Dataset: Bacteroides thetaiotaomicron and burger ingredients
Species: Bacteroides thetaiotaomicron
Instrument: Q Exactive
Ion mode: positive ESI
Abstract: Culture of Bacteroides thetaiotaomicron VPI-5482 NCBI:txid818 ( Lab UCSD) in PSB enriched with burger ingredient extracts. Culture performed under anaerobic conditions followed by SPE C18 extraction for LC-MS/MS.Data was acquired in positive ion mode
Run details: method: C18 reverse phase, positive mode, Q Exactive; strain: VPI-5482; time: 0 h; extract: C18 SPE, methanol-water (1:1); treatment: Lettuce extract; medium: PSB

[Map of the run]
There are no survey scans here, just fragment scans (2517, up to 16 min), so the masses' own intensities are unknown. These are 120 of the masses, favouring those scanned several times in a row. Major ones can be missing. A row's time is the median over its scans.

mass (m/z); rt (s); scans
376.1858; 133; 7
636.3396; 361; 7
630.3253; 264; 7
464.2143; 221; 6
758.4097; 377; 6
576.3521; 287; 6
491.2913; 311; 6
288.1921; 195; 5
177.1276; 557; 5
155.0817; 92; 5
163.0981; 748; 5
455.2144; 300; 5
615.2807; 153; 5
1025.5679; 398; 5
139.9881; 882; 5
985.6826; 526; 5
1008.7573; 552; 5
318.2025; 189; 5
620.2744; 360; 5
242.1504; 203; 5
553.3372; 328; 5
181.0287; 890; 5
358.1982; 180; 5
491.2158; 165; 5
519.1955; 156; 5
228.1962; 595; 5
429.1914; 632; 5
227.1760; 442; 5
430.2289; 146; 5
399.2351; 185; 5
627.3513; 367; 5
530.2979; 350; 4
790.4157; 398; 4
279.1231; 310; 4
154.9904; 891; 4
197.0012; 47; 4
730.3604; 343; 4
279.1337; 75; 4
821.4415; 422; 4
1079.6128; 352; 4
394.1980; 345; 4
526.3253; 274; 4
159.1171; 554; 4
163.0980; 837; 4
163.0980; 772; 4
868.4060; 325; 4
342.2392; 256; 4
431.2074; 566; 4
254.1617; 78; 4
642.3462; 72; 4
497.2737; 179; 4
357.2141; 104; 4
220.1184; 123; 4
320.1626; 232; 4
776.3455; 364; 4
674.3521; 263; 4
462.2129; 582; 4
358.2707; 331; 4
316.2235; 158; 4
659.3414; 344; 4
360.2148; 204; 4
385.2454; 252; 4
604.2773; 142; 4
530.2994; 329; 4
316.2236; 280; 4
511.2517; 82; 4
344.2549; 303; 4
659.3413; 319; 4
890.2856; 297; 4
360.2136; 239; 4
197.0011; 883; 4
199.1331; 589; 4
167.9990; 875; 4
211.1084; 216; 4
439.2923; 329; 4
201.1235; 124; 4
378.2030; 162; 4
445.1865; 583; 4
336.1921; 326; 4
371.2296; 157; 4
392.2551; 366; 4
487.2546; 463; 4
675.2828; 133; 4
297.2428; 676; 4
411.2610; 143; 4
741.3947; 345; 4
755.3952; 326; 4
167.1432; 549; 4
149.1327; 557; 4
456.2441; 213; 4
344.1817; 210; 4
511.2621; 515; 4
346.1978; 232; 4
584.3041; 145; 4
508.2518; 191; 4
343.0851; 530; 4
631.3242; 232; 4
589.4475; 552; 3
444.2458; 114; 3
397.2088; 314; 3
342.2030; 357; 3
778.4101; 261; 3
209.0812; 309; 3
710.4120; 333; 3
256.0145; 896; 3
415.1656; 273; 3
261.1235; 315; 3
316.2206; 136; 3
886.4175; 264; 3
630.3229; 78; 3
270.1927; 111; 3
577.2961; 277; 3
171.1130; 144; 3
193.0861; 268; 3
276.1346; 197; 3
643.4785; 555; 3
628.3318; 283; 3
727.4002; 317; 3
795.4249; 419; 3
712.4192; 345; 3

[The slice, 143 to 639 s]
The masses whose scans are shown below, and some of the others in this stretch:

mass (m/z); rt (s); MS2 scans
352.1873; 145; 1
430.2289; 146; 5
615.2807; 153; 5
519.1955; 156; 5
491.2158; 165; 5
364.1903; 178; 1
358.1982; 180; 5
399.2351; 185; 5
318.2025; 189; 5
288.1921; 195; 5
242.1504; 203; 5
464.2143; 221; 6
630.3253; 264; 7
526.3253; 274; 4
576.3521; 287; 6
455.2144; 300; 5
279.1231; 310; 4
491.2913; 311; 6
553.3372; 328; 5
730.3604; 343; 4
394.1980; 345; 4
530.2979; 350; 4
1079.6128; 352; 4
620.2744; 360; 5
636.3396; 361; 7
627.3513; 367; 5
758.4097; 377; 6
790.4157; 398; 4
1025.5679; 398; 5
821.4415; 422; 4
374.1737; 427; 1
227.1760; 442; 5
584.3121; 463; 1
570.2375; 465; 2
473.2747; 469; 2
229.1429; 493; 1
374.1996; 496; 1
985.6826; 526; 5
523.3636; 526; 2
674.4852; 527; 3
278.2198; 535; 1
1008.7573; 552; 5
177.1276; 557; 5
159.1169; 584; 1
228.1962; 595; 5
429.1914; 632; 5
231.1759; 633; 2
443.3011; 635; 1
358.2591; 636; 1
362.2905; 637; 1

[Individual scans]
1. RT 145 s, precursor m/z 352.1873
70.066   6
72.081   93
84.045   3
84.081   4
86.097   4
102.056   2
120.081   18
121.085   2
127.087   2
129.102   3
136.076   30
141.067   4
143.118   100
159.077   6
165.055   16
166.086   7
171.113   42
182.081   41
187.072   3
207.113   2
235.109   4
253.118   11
[M+H]+ of C17H25N3O5; a weak lead is Ala-Val-Tyr, CC(N)C(=O)NC(C(=O)NC(Cc1ccc(O)cc1)C(=O)O)C(C)C or something close to it. Class: Polypeptides.
Fragment ions:
70.066 C4H8N+
72.081 C4H10N+
84.081 C5H10N+
86.097 C5H12N+
120.081 C8H10N+
136.076 C8H10NO+
143.118 C7H15N2O+
159.077 C6H11N2O3+
165.055 C9H9O3+
166.086 C9H12NO2+
171.113 C8H15N2O2+
182.081 C9H12NO3+
235.109 C12H15N2O3+
253.118 C12H17N2O4+ loss of C5H9NO

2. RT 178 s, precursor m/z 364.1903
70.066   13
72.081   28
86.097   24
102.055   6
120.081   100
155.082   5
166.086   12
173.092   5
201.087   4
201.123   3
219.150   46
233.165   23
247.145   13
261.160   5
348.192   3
Ion formula probably C15H30N3O5S+. The call may need more than this one scan.
Fragment ions:
70.066 C4H8N+
72.081 C4H10N+
86.097 C5H12N+
102.055 C4H8NO2+
120.081 C8H10N+
155.082 C7H11N2O2+
166.086 C9H12NO2+
173.092 C7H13N2O3+
219.150 C13H19N2O+
233.165 C14H21N2O+
247.145 C14H19N2O2+
261.160 C15H21N2O2+

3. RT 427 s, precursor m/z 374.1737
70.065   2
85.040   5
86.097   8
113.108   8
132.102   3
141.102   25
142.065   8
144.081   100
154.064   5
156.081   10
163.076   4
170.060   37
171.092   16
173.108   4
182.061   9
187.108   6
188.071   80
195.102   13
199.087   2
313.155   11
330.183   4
Small ions: 171.092 C11H11N2+, 156.081 C11H10N+, 144.081 C10H10N+, 142.065 C10H8N+, 141.102 C7H13N2O+, 113.108 C6H13N2+, 86.097 C5H12N+. No confident formula. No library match.

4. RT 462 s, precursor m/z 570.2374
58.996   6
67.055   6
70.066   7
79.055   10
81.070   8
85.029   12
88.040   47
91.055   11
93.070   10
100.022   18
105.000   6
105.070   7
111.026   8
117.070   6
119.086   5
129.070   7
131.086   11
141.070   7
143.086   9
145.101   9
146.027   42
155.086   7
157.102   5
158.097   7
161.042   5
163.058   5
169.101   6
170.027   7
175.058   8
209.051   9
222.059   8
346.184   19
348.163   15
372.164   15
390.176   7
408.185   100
Mass differences fit C6H10O5 to 408.185. Tentative formulas, best first: C27H40NO10S+ 0.71. Under C27H40NO10S+: peaks explained: 408.185 C21H30NO5S+, 390.176 C17H28NO9+, 372.164 C21H26NO3S+, 348.163 C19H26NO3S+, 346.184 C20H28NO2S+, 222.059 C11H12NO2S+, 175.058 C11H11S+, 170.027 C7H8NO2S+, 169.101 C13H13+, 163.058 C10H11S+, 161.042 C10H9S+, 158.097 C11H12N+, 157.102 C12H13+, 155.086 C12H11+, 145.101 C11H13+, 143.086 C11H11+, 141.070 C11H9+, 131.086 C10H11+, 129.070 C10H9+, 119.086 C9H11+, 117.070 C9H9+, 111.026 C6H7S+, 105.070 C8H9+, 105.000 C3H5O2S+, 93.070 C7H9+, 91.055 C7H7+, 85.029 C4H5O2+, 81.070 C6H9+, 79.055 C6H7+, 67.055 C5H7+, 58.996 C2H3S+. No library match.

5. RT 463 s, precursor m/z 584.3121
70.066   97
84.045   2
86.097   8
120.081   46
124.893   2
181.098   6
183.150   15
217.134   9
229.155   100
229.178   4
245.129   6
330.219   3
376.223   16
Small ions: 120.081 C8H10N+, 86.097 C5H12N+, 70.066 C4H8N+. Commonly read as 120.081 (phenylalanine immonium), 70.066 (proline immonium), though other structures fit. Tentative formulas, best first: C35H42N3O5+ 0.24. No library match.

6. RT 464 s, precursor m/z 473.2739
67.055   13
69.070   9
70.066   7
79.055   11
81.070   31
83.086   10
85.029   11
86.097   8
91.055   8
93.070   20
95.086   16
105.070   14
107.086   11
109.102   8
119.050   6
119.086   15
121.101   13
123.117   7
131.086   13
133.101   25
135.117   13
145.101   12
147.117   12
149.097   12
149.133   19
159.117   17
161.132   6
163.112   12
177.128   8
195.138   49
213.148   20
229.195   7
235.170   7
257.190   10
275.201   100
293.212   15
Ion formula probably C24H41O9+.
Fragment ions:
67.055 C5H7+
69.070 C5H9+
79.055 C6H7+
81.070 C6H9+
83.086 C6H11+
85.029 C4H5O2+
91.055 C7H7+
93.070 C7H9+
95.086 C7H11+
105.070 C8H9+
107.086 C8H11+
109.102 C8H13+
119.050 C8H7O+
119.086 C9H11+
121.101 C9H13+
123.117 C9H15+
131.086 C10H11+
133.101 C10H13+
135.117 C10H15+
145.101 C11H13+
147.117 C11H15+
149.097 C10H13O+
149.133 C11H17+
159.117 C12H15+
161.132 C12H17+
163.112 C11H15O+
177.128 C12H17O+
195.138 C12H19O2+
229.195 C17H25+
235.170 C15H23O2+
257.190 C18H25O+
275.201 C18H27O2+
293.212 C18H29O3+

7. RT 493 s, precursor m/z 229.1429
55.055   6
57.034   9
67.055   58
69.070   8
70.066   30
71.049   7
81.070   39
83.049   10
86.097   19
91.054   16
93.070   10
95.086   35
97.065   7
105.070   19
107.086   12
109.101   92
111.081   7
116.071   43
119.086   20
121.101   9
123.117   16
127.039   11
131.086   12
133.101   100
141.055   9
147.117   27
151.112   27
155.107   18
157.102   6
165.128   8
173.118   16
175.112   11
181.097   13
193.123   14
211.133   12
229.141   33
Mass differences fit H2O to 211.133, 2 H2O to 193.123, 3 H2O to 175.112. Small ions: 173.118 C9H17O3+, 165.128 C11H17O+, 155.107 C9H15O2+, 151.112 C10H15O+, 141.055 C7H9O3+, 127.039 C6H7O3+, 123.117 C9H15+, 121.101 C9H13+, 111.081 C7H11O+, 109.101 C8H13+, 107.086 C8H11+, 97.065 C6H9O+, 95.086 C7H11+, 93.070 C7H9+, 86.097 C5H12N+, 83.049 C5H7O+, 81.070 C6H9+, 71.049 C4H7O+, 70.066 C4H8N+, 69.070 C5H9+, 67.055 C5H7+, 57.034 C3H5O+, 55.055 C4H7+. Commonly read as 86.097 (leucine or isoleucine immonium), 70.066 (proline immonium), though other structures fit. No confident formula. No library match.

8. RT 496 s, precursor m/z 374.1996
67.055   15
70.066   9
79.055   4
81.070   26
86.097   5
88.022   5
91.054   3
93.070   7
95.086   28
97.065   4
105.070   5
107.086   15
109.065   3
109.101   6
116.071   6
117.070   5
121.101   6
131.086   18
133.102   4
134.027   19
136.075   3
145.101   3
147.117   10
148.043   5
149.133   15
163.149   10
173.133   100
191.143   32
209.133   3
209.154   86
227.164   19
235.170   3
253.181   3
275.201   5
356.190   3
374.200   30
Tentative formulas, best first: C18H32NO5S+ 0.88. The first would be C18H31NO5S as [M+H]+. Under C18H32NO5S+: assigned product ions: 275.201 C18H27O2+, 227.164 C13H23O3+, 209.154 C13H21O2+, 191.143 C13H19O+, 173.133 C13H17+, 163.149 C12H19+, 149.133 C11H17+, 148.043 C5H10NO2S+, 147.117 C11H15+, 134.027 C4H8NO2S+, 131.086 C10H11+, 121.101 C9H13+, 117.070 C9H9+, 116.071 C5H10NO2+, 109.101 C8H13+, 107.086 C8H11+, 105.070 C8H9+, 97.065 C6H9O+, 95.086 C7H11+, 93.070 C7H9+, 88.022 C3H6NS+, 86.097 C5H12N+, 81.070 C6H9+, 70.066 C4H8N+, 67.055 C5H7+. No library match.

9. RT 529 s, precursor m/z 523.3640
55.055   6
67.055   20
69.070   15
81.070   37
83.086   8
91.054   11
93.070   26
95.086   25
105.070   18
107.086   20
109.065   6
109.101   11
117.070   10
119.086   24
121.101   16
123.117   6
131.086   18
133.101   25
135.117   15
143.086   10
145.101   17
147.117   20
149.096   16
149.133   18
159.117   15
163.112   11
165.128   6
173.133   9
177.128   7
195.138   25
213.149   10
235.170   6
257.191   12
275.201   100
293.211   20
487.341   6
Ion formula probably C30H51O7+.
Fragment ions:
55.055 C4H7+
67.055 C5H7+
69.070 C5H9+
81.070 C6H9+
83.086 C6H11+
91.054 C7H7+
93.070 C7H9+
95.086 C7H11+
105.070 C8H9+
107.086 C8H11+
109.065 C7H9O+
109.101 C8H13+
117.070 C9H9+
119.086 C9H11+
121.101 C9H13+
123.117 C9H15+
131.086 C10H11+
133.101 C10H13+
135.117 C10H15+
143.086 C11H11+
145.101 C11H13+
147.117 C11H15+
149.096 C10H13O+
149.133 C11H17+
159.117 C12H15+
163.112 C11H15O+
165.128 C11H17O+
173.133 C13H17+
177.128 C12H17O+
195.138 C12H19O2+
213.149 C12H21O3+
235.170 C15H23O2+
257.191 C18H25O+
275.201 C18H27O2+
293.211 C18H29O3+
487.341 C30H47O5+ loss of 2 H2O

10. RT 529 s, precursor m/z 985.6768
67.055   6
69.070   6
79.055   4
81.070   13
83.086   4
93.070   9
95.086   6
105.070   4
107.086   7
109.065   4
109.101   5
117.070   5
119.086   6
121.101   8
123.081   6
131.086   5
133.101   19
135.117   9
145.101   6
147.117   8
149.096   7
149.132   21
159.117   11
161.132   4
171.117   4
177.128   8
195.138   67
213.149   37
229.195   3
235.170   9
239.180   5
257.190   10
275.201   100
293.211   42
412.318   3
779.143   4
Small ions: 159.117 C12H15+, 149.132 C11H17+, 149.096 C10H13O+, 147.117 C11H15+, 145.101 C11H13+, 135.117 C10H15+, 133.101 C10H13+, 131.086 C10H11+, 123.081 C8H11O+, 121.101 C9H13+, 119.086 C9H11+, 117.070 C9H9+, 107.086 C8H11+, 95.086 C7H11+, 93.070 C7H9+, 81.070 C6H9+, 69.070 C5H9+, 67.055 C5H7+. No confident formula. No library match.

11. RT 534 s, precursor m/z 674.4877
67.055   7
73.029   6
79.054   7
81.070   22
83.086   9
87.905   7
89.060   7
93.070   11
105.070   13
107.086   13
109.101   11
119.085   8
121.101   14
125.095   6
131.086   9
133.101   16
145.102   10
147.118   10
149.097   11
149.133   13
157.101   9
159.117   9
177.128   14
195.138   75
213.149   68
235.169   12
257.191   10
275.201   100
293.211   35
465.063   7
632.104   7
Ion formula probably C36H68NO10+. Another ion of the same compound would help confirm this.
Fragment ions:
67.055 C5H7+
73.029 C3H5O2+
79.054 C6H7+
81.070 C6H9+
83.086 C6H11+
93.070 C7H9+
105.070 C8H9+
107.086 C8H11+
109.101 C8H13+
119.085 C9H11+
121.101 C9H13+
131.086 C10H11+
133.101 C10H13+
145.102 C11H13+
147.118 C11H15+
149.097 C10H13O+
149.133 C11H17+
157.101 C12H13+
159.117 C12H15+
177.128 C12H17O+
195.138 C12H19O2+
213.149 C12H21O3+
235.169 C15H23O2+
257.191 C18H25O+
275.201 C18H27O2+
293.211 C18H29O3+

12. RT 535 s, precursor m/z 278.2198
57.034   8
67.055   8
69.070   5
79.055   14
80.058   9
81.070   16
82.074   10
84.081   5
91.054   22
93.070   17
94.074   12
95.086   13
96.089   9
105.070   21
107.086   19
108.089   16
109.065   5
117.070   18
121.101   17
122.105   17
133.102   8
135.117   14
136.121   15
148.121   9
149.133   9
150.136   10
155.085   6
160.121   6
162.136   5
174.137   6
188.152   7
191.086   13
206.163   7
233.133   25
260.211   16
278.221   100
Small ions: 95.086 C7H11+, 84.081 C5H10N+, 81.070 C6H9+, 69.070 C5H9+, 67.055 C5H7+. Commonly read as 84.081 (lysine or pipecolate immonium), though other structures fit. No confident formula. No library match.

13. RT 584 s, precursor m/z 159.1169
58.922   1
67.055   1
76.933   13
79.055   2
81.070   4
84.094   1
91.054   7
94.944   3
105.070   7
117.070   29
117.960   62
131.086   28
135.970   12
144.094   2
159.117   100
Composition C12H15+; not identified further.

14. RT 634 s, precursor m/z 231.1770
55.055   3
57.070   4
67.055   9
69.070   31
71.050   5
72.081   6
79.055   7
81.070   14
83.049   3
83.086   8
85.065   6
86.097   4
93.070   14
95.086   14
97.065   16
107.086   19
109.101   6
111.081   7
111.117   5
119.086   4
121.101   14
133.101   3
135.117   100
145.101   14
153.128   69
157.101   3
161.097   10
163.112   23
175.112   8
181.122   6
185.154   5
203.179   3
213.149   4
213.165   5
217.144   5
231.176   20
Ion formula probably C16H23O+.
Fragment ions:
57.070 C4H9+
67.055 C5H7+
69.070 C5H9+
71.050 C4H7O+
79.055 C6H7+
81.070 C6H9+
83.086 C6H11+
85.065 C5H9O+
93.070 C7H9+
95.086 C7H11+
97.065 C6H9O+
107.086 C8H11+
109.101 C8H13+
111.081 C7H11O+
111.117 C8H15+
121.101 C9H13+
135.117 C10H15+ loss of C6H8O
145.101 C11H13+ loss of C5H10O
153.128 C10H17O+ loss of C6H6
161.097 C11H13O+ loss of C5H10
163.112 C11H15O+ loss of C5H8
175.112 C12H15O+ loss of C4H8
213.165 C16H21+ loss of H2O
231.176 C16H23O+ precursor

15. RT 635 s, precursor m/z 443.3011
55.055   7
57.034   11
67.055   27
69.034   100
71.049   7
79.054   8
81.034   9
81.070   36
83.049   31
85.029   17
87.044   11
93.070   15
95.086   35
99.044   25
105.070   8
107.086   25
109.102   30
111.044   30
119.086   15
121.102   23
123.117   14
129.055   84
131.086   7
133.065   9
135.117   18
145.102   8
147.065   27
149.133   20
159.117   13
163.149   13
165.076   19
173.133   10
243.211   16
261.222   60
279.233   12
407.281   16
A weak lead: FA 18:3 ester of mannitol, C24H42O7, [M+H]+.
Fragment ions:
55.055 C4H7+
57.034 C3H5O+
67.055 C5H7+
69.034 C4H5O+
71.049 C4H7O+
79.054 C6H7+
81.034 C5H5O+
81.070 C6H9+
83.049 C5H7O+
85.029 C4H5O2+
87.044 C4H7O2+
93.070 C7H9+
95.086 C7H11+
99.044 C5H7O2+
105.070 C8H9+
107.086 C8H11+
109.102 C8H13+
111.044 C6H7O2+
119.086 C9H11+
121.102 C9H13+
123.117 C9H15+
129.055 C6H9O3+
131.086 C10H11+
133.065 C9H9O+
135.117 C10H15+
145.102 C11H13+
147.065 C6H11O4+
149.133 C11H17+
159.117 C12H15+
163.149 C12H19+
165.076 C6H13O5+
173.133 C13H17+
243.211 C18H27+
261.222 C18H29O+
407.281 C24H39O5+ loss of 2 H2O

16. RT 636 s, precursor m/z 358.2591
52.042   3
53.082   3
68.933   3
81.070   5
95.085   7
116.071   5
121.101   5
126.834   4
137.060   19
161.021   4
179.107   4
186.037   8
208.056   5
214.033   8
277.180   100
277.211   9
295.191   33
[M+NH4]+ of C19H32O5; a weak lead is COC(=O)CCCCCCCCCCC1(OC)OC(=O)C(C)=C1C or something close to it.
Fragment ions:
81.070 C6H9+
95.085 C7H11+
121.101 C9H13+
137.060 C8H9O2+
179.107 C11H15O2+
277.180 C17H25O3+
295.191 C17H27O4+

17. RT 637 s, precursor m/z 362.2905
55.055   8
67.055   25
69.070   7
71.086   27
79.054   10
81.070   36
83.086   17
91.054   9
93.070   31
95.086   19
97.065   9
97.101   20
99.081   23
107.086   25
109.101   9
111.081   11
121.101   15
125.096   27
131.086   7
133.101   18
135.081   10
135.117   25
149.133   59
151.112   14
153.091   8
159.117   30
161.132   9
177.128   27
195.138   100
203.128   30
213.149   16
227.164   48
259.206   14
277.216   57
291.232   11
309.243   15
C19H40NO5+; most likely C19H36O5 as [M+NH4]+. No structure assigned. Class: Fatty Acyls.
Fragment ions:
55.055 C4H7+
67.055 C5H7+
69.070 C5H9+
71.086 C5H11+
79.054 C6H7+
81.070 C6H9+
83.086 C6H11+
91.054 C7H7+
93.070 C7H9+
95.086 C7H11+
97.065 C6H9O+
97.101 C7H13+
99.081 C6H11O+
107.086 C8H11+
109.101 C8H13+
111.081 C7H11O+
121.101 C9H13+
125.096 C8H13O+
131.086 C10H11+
133.101 C10H13+
135.081 C9H11O+
135.117 C10H15+
149.133 C11H17+
151.112 C10H15O+
153.091 C9H13O2+
159.117 C12H15+
161.132 C12H17+
177.128 C12H17O+
195.138 C12H19O2+
203.128 C10H19O4+
259.206 C18H27O+
277.216 C18H29O2+
291.232 C19H31O2+
309.243 C19H33O3+ loss of 2 H2O + NH3

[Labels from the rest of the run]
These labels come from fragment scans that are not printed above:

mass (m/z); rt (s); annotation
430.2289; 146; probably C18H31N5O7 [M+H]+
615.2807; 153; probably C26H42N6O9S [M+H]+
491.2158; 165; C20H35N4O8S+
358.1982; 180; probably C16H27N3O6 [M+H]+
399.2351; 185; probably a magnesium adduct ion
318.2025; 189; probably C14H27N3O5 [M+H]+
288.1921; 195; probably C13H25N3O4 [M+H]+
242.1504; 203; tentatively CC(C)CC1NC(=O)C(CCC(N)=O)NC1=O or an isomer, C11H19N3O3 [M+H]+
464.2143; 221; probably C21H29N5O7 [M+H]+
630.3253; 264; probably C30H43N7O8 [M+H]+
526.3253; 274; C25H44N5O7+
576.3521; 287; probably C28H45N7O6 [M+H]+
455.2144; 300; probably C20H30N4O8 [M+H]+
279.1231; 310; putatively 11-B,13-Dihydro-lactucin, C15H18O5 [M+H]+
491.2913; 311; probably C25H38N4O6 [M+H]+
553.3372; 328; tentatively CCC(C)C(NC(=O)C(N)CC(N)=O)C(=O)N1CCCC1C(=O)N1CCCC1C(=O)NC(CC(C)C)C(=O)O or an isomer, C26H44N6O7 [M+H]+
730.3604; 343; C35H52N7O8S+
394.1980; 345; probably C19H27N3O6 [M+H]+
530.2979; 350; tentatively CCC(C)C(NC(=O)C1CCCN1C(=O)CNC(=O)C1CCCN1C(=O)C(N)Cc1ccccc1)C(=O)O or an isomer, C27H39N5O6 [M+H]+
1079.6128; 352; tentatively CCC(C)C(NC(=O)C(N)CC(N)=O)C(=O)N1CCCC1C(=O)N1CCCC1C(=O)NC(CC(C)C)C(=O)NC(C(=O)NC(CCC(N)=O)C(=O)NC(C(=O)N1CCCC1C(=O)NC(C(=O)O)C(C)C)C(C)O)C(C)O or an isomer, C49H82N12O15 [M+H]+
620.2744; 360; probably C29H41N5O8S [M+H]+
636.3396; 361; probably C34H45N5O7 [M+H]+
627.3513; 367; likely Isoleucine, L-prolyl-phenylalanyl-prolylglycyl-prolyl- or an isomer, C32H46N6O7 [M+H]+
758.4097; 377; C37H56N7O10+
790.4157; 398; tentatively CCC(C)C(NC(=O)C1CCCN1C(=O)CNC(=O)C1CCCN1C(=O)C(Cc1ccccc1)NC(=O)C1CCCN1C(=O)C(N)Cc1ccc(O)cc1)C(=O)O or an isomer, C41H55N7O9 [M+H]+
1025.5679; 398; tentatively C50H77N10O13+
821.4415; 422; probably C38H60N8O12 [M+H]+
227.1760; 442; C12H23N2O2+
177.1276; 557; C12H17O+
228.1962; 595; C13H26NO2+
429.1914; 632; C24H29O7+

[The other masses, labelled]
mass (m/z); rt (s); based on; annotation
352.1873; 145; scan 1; tentatively Ala-Val-Tyr or an isomer, C17H25N3O5 [M+H]+
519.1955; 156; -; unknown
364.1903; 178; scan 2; tentatively C15H30N3O5S+
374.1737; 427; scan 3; unknown
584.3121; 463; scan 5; unknown
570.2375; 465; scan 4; unknown
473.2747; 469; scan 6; tentatively C24H41O9+
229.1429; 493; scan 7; unknown
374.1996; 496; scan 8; unknown
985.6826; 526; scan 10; unknown
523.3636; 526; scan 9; tentatively C30H51O7+
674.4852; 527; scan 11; tentatively C36H68NO10+
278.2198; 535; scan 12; unknown
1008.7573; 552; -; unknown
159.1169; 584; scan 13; probably C12H15+
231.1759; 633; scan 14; tentatively C16H23O+
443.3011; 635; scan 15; tentatively FA 18:3 ester of mannitol, C24H42O7 [M+H]+
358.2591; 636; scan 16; tentatively COC(=O)CCCCCCCCCCC1(OC)OC(=O)C(C)=C1C or an isomer, C19H32O5 [M+NH4]+
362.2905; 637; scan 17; probably C19H36O5 [M+NH4]+